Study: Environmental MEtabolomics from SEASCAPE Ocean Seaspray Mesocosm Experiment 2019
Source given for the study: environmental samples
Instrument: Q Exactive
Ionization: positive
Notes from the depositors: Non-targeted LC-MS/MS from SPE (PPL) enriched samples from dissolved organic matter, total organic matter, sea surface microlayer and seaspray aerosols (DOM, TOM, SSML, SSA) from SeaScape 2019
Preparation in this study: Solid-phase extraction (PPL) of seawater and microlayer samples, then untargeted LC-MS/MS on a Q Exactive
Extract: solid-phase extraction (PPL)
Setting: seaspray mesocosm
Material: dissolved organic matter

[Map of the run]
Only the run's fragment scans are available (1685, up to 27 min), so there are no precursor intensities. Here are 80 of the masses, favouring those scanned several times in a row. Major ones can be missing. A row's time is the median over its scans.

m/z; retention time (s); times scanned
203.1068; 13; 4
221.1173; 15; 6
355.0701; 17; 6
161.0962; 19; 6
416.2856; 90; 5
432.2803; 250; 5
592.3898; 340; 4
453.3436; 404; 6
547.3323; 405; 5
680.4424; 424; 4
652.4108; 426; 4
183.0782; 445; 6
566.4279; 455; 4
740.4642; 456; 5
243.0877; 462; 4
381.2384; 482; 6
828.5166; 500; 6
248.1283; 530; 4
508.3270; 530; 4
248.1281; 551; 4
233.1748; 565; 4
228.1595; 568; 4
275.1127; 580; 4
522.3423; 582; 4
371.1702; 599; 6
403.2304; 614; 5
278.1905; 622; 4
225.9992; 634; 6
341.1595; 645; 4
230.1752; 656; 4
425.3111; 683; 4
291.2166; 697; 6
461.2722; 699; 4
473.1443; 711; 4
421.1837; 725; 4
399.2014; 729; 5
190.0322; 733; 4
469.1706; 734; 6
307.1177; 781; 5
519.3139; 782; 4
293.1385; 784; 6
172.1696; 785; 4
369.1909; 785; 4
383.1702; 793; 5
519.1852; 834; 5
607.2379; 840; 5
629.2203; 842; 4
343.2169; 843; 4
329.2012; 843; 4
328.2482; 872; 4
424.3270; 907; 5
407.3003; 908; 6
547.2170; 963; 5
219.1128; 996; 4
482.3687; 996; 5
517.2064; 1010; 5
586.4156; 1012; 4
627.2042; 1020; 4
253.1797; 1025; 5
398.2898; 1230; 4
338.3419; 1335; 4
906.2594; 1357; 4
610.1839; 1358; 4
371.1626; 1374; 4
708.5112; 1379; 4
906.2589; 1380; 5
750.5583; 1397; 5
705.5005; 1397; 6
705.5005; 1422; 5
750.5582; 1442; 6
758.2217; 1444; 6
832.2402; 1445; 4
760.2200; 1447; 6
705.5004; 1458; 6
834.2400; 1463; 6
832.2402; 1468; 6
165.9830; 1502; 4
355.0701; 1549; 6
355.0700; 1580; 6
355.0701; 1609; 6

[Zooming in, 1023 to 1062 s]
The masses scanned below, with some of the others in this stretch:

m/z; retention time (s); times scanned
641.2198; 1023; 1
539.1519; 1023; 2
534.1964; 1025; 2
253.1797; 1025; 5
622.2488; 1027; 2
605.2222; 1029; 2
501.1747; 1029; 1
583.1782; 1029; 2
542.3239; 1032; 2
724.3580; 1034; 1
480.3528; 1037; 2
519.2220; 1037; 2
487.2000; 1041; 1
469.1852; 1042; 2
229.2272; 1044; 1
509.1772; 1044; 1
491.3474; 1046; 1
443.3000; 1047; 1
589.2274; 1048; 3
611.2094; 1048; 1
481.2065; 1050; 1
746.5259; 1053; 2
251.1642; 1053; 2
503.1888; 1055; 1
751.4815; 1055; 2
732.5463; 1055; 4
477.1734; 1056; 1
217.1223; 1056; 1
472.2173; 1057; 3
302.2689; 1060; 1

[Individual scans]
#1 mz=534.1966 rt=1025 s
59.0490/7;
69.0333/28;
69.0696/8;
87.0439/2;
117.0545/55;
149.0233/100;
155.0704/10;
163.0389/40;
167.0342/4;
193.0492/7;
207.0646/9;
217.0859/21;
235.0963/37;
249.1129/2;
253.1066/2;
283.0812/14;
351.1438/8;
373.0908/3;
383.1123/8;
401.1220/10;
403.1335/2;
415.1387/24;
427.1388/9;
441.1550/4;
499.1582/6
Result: Ion C26H32NO11+, likely [M+NH4]+ of C26H28O11; structure open.
Peak assignments: 59.0490 = C3H7O+; 69.0333 = C4H5O+; 69.0696 = C5H9+; 117.0545 = C5H9O3+; 149.0233 = C8H5O3+; 155.0704 = C8H11O3+; 163.0389 = C9H7O3+; 193.0492 = C10H9O4+; 207.0646 = C11H11O4+; 217.0859 = C13H13O3+; 235.0963 = C13H15O4+; 283.0812 = C13H15O7+; 351.1438 = C18H23O7+; 383.1123 = C21H19O7+; 401.1220 = C21H21O8+; 415.1387 = C22H23O8+; 427.1388 = C23H23O8+; 441.1550 = C24H25O8+; 499.1582 = C26H27O10+

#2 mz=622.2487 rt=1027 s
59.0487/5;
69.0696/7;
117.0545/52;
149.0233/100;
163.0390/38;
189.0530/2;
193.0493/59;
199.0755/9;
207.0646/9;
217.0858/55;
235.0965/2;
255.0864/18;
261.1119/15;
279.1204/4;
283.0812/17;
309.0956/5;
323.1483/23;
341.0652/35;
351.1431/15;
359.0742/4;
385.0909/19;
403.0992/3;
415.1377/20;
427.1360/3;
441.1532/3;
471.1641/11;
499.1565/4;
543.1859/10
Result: Ion C30H40NO13+, likely [M+NH4]+ of C30H36O13; structure open. Class: Carboxylic acids and derivatives.
Peak assignments: 59.0487 = C3H7O+; 69.0696 = C5H9+; 117.0545 = C5H9O3+; 149.0233 = C8H5O3+; 163.0390 = C9H7O3+; 193.0493 = C10H9O4+; 199.0755 = C13H11O2+; 207.0646 = C11H11O4+; 217.0858 = C13H13O3+; 255.0864 = C12H15O6+; 261.1119 = C15H17O4+; 283.0812 = C13H15O7+; 309.0956 = C15H17O7+; 323.1483 = C17H23O6+; 341.0652 = C18H13O7+; 351.1431 = C18H23O7+; 385.0909 = C20H17O8+; 415.1377 = C22H23O8+; 471.1641 = C25H27O9+; 543.1859 = C28H31O11+

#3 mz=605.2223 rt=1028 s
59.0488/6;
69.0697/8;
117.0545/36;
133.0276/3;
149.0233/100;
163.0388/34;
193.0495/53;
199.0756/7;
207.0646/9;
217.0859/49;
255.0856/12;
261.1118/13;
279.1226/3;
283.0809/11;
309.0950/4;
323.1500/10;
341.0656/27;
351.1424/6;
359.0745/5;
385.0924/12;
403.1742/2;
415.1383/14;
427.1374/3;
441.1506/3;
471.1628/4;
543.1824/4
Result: Elutes with scan 2, and together they fit one molecule, C30H36O13, as [M+NH4]+ there and [M+H]+ here. That would make the ion C30H37O13+.
Peak assignments: 59.0488 = C3H7O+; 69.0697 = C5H9+; 117.0545 = C5H9O3+; 149.0233 = C8H5O3+; 163.0388 = C9H7O3+; 193.0495 = C10H9O4+; 199.0756 = C13H11O2+; 207.0646 = C11H11O4+; 217.0859 = C13H13O3+; 255.0856 = C12H15O6+; 261.1118 = C15H17O4+; 283.0809 = C13H15O7+; 341.0656 = C18H13O7+; 351.1424 = C18H23O7+; 385.0924 = C20H17O8+; 415.1383 = C22H23O8+

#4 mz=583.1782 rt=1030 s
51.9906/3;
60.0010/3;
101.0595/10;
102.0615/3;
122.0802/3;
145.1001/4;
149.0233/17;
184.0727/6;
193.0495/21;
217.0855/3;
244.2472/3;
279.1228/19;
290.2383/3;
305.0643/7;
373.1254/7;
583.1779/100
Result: Ion formula probably C28H32NaO12+.
Peak assignments: 101.0595 = C5H9O2+; 145.1001 = C11H13+; 149.0233 = C8H5O3+; 193.0495 = C10H9O4+; 217.0855 = C13H13O3+; 279.1228 = C15H19O5+; 305.0643 = C15H13O7+; 373.1254 = C18H22NaO7+; 583.1779 = C28H32NaO12+ (precursor)

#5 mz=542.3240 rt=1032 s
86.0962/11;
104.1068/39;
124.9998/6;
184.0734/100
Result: [M+H]+ of LPC 20:5, C28H48NO7P (rule-based lipid annotation).
Peak assignments: 86.0962 = C5H12N+; 104.1068 = C5H14NO+; 124.9998 = C2H6O4P+; 184.0734 = C5H15NO4P+

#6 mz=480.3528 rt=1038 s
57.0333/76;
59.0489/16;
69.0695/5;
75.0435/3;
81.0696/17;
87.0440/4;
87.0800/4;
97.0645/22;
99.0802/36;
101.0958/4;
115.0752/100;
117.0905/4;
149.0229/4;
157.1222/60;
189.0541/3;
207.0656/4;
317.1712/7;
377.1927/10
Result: Ion C24H50NO8+, likely [M+NH4]+ of C24H46O8; structure open.
Peak assignments: 57.0333 = C3H5O+; 59.0489 = C3H7O+; 69.0695 = C5H9+; 81.0696 = C6H9+; 87.0800 = C5H11O+; 97.0645 = C6H9O+; 99.0802 = C6H11O+; 115.0752 = C6H11O2+; 149.0229 = C8H5O3+; 157.1222 = C9H17O2+

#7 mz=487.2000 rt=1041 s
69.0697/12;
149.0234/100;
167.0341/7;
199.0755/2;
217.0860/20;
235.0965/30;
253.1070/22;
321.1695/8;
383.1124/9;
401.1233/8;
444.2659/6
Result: Small ions: 69.0697 C5H9+. Candidate ion formulas, none certain: C23H35O9S+, score 0.13.

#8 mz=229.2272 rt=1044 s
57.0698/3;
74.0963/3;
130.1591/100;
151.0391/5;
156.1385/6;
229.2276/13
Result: Ion C13H29N2O+, likely [M+H]+ of C13H28N2O; structure open.
Peak assignments: 130.1591 = C8H20N+; 156.1385 = C9H18NO+; 229.2276 = C13H29N2O+ (precursor)
Ranked candidates for C13H28N2O [M+H]+: 1,1,3-tributylurea, CCCCNC(=O)N(CCCC)CCCC: 0.22; not listed: 0.78

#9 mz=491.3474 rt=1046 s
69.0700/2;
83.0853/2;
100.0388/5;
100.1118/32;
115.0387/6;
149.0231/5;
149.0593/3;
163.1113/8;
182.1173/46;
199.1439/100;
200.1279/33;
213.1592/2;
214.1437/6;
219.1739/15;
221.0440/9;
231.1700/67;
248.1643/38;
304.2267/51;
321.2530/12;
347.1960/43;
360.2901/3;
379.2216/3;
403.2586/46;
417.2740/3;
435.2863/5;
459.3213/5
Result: Ion C28H47N2O5+, likely [M+H]+ of C28H46N2O5; structure open.
Peak assignments: 100.0388 = C4H6NO2+; 100.1118 = C6H14N+; 115.0387 = C5H7O3+; 149.0231 = C8H5O3+; 163.1113 = C11H15O+; 182.1173 = C10H16NO2+; 199.1439 = C10H19N2O2+; 200.1279 = C10H18NO3+; 214.1437 = C11H20NO3+; 219.1739 = C15H23O+; 221.0440 = C11H9O5+; 231.1700 = C11H23N2O3+; 248.1643 = C15H22NO2+; 304.2267 = C19H30NO2+; 321.2530 = C19H33N2O2+; 347.1960 = C19H27N2O4+; 403.2586 = C23H35N2O4+; 435.2863 = C24H39N2O5+; 459.3213 = C27H43N2O4+
Ranked candidates for C28H46N2O5 [M+H]+: COC(=O)CCC(=O)NCCCCCCNC(=O)CCc1cc(C(C)(C)C)c(O)c(C(C)(C)C)c1 (in silico): 0.13; not listed: 0.87

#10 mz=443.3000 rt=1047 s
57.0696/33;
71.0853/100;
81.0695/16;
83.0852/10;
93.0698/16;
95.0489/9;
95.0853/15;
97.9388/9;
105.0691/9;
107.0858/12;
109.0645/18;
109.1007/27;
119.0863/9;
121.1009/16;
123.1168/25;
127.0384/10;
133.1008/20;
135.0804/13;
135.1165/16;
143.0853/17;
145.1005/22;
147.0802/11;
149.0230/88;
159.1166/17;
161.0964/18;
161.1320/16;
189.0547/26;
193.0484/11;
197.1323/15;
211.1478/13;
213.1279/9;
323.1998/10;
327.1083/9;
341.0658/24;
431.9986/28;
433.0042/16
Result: Ion formula probably C24H43O7+.
Peak assignments: 57.0696 = C4H9+; 71.0853 = C5H11+; 81.0695 = C6H9+; 83.0852 = C6H11+; 93.0698 = C7H9+; 95.0489 = C6H7O+; 95.0853 = C7H11+; 105.0691 = C8H9+; 107.0858 = C8H11+; 109.0645 = C7H9O+; 109.1007 = C8H13+; 119.0863 = C9H11+; 121.1009 = C9H13+; 123.1168 = C9H15+; 127.0384 = C6H7O3+; 133.1008 = C10H13+; 135.0804 = C9H11O+; 135.1165 = C10H15+; 143.0853 = C11H11+; 145.1005 = C11H13+; 147.0802 = C10H11O+; 149.0230 = C8H5O3+; 159.1166 = C12H15+; 161.0964 = C11H13O+; 161.1320 = C12H17+; 189.0547 = C11H9O3+; 193.0484 = C10H9O4+; 197.1323 = C15H17+; 211.1478 = C16H19+; 213.1279 = C15H17O+

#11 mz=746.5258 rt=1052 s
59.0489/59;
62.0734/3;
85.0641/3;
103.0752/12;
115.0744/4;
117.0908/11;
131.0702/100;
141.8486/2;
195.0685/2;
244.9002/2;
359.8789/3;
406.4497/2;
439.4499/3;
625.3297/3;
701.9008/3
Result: Ion C36H76NO14+, likely [M+NH4]+ of C36H72O14; structure open. Class: Organooxygen compounds.
Peak assignments: 59.0489 = C3H7O+; 103.0752 = C5H11O2+; 115.0744 = C6H11O2+; 117.0908 = C6H13O2+; 131.0702 = C6H11O3+
Ranked candidates for C36H72O14 [M+NH4]+: CC(O)COC(C)COC(C)COC(C)COC(C)COC(C)COC(C)COC(C)COC(C)COC(C)COC(C)COCCC(=O)O: 0.16; not listed: 0.84

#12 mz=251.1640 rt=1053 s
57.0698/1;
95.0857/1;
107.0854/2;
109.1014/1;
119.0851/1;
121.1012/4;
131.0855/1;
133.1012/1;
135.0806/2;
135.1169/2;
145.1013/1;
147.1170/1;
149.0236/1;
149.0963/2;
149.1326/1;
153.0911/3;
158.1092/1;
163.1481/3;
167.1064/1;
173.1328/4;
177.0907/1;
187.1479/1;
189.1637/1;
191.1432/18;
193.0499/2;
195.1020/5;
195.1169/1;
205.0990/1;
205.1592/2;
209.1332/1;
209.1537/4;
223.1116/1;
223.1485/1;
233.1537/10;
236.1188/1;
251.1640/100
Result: Ion C15H23O3+, likely [M+H]+ of C15H22O3; structure open.
Peak assignments: 57.0698 = C4H9+; 107.0854 = C8H11+; 119.0851 = C9H11+; 121.1012 = C9H13+; 131.0855 = C10H11+; 133.1012 = C10H13+; 135.0806 = C9H11O+; 135.1169 = C10H15+; 145.1013 = C11H13+; 147.1170 = C11H15+; 149.0963 = C10H13O+; 149.1326 = C11H17+; 153.0911 = C9H13O2+; 163.1481 = C12H19+; 167.1064 = C10H15O2+; 173.1328 = C13H17+; 177.0907 = C11H13O2+; 187.1479 = C14H19+; 189.1637 = C14H21+; 191.1432 = C13H19O+; 195.1020 = C11H15O3+; 205.1592 = C14H21O+; 209.1537 = C13H21O2+; 233.1537 = C15H21O2+; 251.1640 = C15H23O3+ (precursor)

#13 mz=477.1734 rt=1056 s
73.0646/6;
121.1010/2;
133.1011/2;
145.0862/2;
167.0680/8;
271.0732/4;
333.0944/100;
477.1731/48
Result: The ion is C22H30NaO10+.
Peak assignments: 73.0646 = C4H9O+; 167.0680 = C7H12NaO3+; 333.0944 = C15H18NaO7+; 477.1731 = C22H30NaO10+ (precursor)

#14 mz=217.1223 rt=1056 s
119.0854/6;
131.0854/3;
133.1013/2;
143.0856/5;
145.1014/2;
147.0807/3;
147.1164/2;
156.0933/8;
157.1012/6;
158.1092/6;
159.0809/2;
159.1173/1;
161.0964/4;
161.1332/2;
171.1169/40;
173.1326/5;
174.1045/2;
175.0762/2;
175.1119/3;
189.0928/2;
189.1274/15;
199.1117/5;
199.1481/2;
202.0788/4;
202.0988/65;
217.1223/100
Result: The ion is C14H17O2+.
Peak assignments: 119.0854 = C9H11+; 131.0854 = C10H11+; 143.0856 = C11H11+; 147.0807 = C10H11O+; 156.0933 = C12H12+•; 157.1012 = C12H13+; 161.0964 = C11H13O+; 171.1169 = C13H15+; 173.1326 = C13H17+; 175.1119 = C12H15O+; 189.1274 = C13H17O+; 199.1117 = C14H15O+; 202.0988 = C13H14O2+•; 217.1223 = C14H17O2+ (precursor)

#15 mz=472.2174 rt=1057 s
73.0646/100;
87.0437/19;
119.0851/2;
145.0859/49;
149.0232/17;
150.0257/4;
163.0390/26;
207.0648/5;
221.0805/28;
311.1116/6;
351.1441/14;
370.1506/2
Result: Ion C22H34NO10+, likely [M+NH4]+ of C22H30O10; structure open.
Peak assignments: 73.0646 = C4H9O+; 87.0437 = C4H7O2+; 145.0859 = C7H13O3+; 149.0232 = C8H5O3+; 163.0390 = C9H7O3+; 207.0648 = C11H11O4+; 221.0805 = C12H13O4+; 311.1116 = C15H19O7+; 351.1441 = C18H23O7+

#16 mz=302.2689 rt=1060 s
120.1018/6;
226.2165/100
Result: Ion C17H36NO3+, likely [M+H]+ of C17H35NO3; structure open.
Peak assignments: 120.1018 = C5H14NO2+; 226.2165 = C14H28NO+

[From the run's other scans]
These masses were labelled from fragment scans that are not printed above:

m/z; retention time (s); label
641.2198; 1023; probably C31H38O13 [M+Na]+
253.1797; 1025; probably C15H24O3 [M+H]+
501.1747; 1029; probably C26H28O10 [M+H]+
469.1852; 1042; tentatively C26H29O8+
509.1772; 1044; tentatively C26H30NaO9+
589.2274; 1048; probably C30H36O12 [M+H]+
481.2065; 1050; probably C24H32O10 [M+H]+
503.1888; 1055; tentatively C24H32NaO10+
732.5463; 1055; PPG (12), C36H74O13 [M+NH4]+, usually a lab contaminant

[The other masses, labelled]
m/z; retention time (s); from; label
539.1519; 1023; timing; probably [M+Na]+ of the molecule that gives 534.1964 (C26H28O11)
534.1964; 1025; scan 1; probably C26H28O11 [M+NH4]+
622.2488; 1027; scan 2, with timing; probably [M+NH4]+ of the molecule that gives 605.2222 (C30H36O13)
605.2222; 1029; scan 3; probably C30H36O13 [M+H]+
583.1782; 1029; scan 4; tentatively C28H32NaO12+
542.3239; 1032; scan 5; LPC 20:5, C28H48NO7P [M+H]+
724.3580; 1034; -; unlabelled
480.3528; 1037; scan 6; probably C24H46O8 [M+NH4]+
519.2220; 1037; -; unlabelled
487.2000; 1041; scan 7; unlabelled
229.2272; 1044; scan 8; probably C13H28N2O [M+H]+
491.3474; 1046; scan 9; probably C28H46N2O5 [M+H]+
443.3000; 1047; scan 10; tentatively C24H43O7+
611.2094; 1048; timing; probably [M+Na]+ of the molecule that gives 589.2274 (C30H36O12)
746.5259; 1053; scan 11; probably C36H72O14 [M+NH4]+
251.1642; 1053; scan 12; probably C15H22O3 [M+H]+
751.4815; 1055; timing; probably [M+Na]+ of the molecule that gives 746.5259 (C36H72O14)
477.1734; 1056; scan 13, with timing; probably [M+Na]+ of the molecule that gives 472.2173 (C22H30O10)
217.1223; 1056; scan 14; C14H17O2+
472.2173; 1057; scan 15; probably C22H30O10 [M+NH4]+
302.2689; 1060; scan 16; probably C17H35NO3 [M+H]+

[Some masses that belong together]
- At 1025 s, 2 masses probably come from one molecule, C26H28O11: 534.1964 [M+NH4]+ and 539.1519 [M+Na]+.
- At 1029 s, 2 masses probably come from one molecule, C30H36O13: 605.2222 [M+H]+ and 622.2488 [M+NH4]+.
- At 1048 s, 2 masses probably come from one molecule, C30H36O12: 589.2274 [M+H]+ and 611.2094 [M+Na]+.
- At 1053 s, 2 masses probably come from one molecule, C36H72O14: 746.5259 [M+NH4]+ and 751.4815 [M+Na]+.
- At 1057 s, 2 masses probably come from one molecule, C22H30O10: 472.2173 [M+NH4]+ and 477.1734 [M+Na]+.